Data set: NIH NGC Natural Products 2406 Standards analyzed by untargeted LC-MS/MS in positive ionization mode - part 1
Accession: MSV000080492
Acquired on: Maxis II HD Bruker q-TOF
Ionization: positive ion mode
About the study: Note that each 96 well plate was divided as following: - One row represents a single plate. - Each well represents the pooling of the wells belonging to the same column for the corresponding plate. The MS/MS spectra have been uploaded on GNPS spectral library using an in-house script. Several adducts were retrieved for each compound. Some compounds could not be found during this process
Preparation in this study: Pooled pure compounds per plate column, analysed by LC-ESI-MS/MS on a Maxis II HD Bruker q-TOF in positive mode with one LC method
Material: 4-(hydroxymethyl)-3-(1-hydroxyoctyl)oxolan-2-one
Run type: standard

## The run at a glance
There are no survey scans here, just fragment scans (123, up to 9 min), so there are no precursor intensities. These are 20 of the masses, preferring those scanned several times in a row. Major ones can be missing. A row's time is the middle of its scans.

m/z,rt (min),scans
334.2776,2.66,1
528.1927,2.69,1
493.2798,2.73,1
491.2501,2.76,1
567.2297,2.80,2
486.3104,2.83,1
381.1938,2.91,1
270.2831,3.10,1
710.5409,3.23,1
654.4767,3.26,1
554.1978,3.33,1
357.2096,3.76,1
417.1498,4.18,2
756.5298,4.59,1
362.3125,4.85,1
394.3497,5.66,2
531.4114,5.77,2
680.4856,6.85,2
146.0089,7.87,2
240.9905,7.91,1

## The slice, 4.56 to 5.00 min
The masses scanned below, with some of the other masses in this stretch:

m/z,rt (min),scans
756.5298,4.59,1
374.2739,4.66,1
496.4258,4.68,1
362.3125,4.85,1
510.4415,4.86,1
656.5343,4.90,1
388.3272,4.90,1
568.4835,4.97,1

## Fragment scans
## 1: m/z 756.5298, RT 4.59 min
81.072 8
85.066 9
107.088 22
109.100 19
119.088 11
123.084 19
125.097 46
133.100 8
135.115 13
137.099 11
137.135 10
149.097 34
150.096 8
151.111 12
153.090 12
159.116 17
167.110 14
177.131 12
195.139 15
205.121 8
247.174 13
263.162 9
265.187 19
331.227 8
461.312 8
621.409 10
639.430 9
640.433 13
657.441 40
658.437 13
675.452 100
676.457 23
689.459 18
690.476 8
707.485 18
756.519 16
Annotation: Tentative composition C41H74NO11+. Another ion of the same compound would help confirm this. Confidence 0.51.
Peaks: m/z 756.519 C41H74NO11+ (precursor); m/z 690.476 C36H68NO11+ (C5H6 lost); m/z 689.459 C40H65O9+; m/z 675.452 C39H63O9+; m/z 658.437 C38H60NO8+; m/z 657.441 C39H61O8+; m/z 639.430 C39H59O7+; m/z 461.312 C24H45O8+; m/z 331.227 C21H31O3+; m/z 263.162 C16H23O3+; m/z 205.121 C13H17O2+; m/z 195.139 C12H19O2+; m/z 159.116 C12H15+; m/z 153.090 C9H13O2+; m/z 151.111 C10H15O+; m/z 149.097 C10H13O+; m/z 135.115 C10H15+; m/z 133.100 C10H13+; m/z 125.097 C8H13O+; m/z 109.100 C8H13+; m/z 85.066 C5H9O+; m/z 81.072 C6H9+

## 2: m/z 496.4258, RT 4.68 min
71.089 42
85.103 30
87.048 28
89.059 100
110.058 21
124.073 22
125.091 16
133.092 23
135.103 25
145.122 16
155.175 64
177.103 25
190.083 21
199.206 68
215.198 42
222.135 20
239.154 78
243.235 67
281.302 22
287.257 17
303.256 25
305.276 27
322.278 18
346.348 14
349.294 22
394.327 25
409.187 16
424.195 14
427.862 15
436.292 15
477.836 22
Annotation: Tentative composition C26H58NO7+. A better scan would help confirm this.

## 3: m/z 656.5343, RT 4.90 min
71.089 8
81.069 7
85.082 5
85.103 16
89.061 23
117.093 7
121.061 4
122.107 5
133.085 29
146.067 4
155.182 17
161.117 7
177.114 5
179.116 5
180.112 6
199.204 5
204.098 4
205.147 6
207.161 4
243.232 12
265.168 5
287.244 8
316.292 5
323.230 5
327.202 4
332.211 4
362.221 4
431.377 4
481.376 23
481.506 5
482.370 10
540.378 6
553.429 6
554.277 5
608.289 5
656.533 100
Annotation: Tentative composition C34H74NO10+. Confidence 0.58.
Peaks: m/z 656.533 C34H74NO10+ (precursor); m/z 553.429 C29H61O9+; m/z 482.370 C24H52NO8+; m/z 481.376 C25H53O8+; m/z 327.202 C14H31O8+; m/z 243.232 C15H31O2+; m/z 207.161 C10H23O4+; m/z 199.204 C13H27O+; m/z 161.117 C8H17O3+; m/z 85.103 C6H13+; m/z 81.069 C6H9+

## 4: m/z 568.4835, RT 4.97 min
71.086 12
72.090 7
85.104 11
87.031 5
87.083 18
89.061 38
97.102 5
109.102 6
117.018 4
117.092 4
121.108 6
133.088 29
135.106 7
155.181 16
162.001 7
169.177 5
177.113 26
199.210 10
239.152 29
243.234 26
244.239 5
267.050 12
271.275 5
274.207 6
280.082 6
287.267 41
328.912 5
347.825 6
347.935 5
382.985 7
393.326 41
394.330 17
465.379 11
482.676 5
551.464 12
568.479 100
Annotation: Tentative composition C30H66NO8+. A better scan would help confirm this.

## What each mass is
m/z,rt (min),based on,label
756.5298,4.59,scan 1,tentatively C41H74NO11+
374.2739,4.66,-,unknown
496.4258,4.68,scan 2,tentatively C26H58NO7+
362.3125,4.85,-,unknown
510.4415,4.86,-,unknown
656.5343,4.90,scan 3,tentatively C34H74NO10+
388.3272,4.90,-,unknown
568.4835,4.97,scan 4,tentatively C30H66NO8+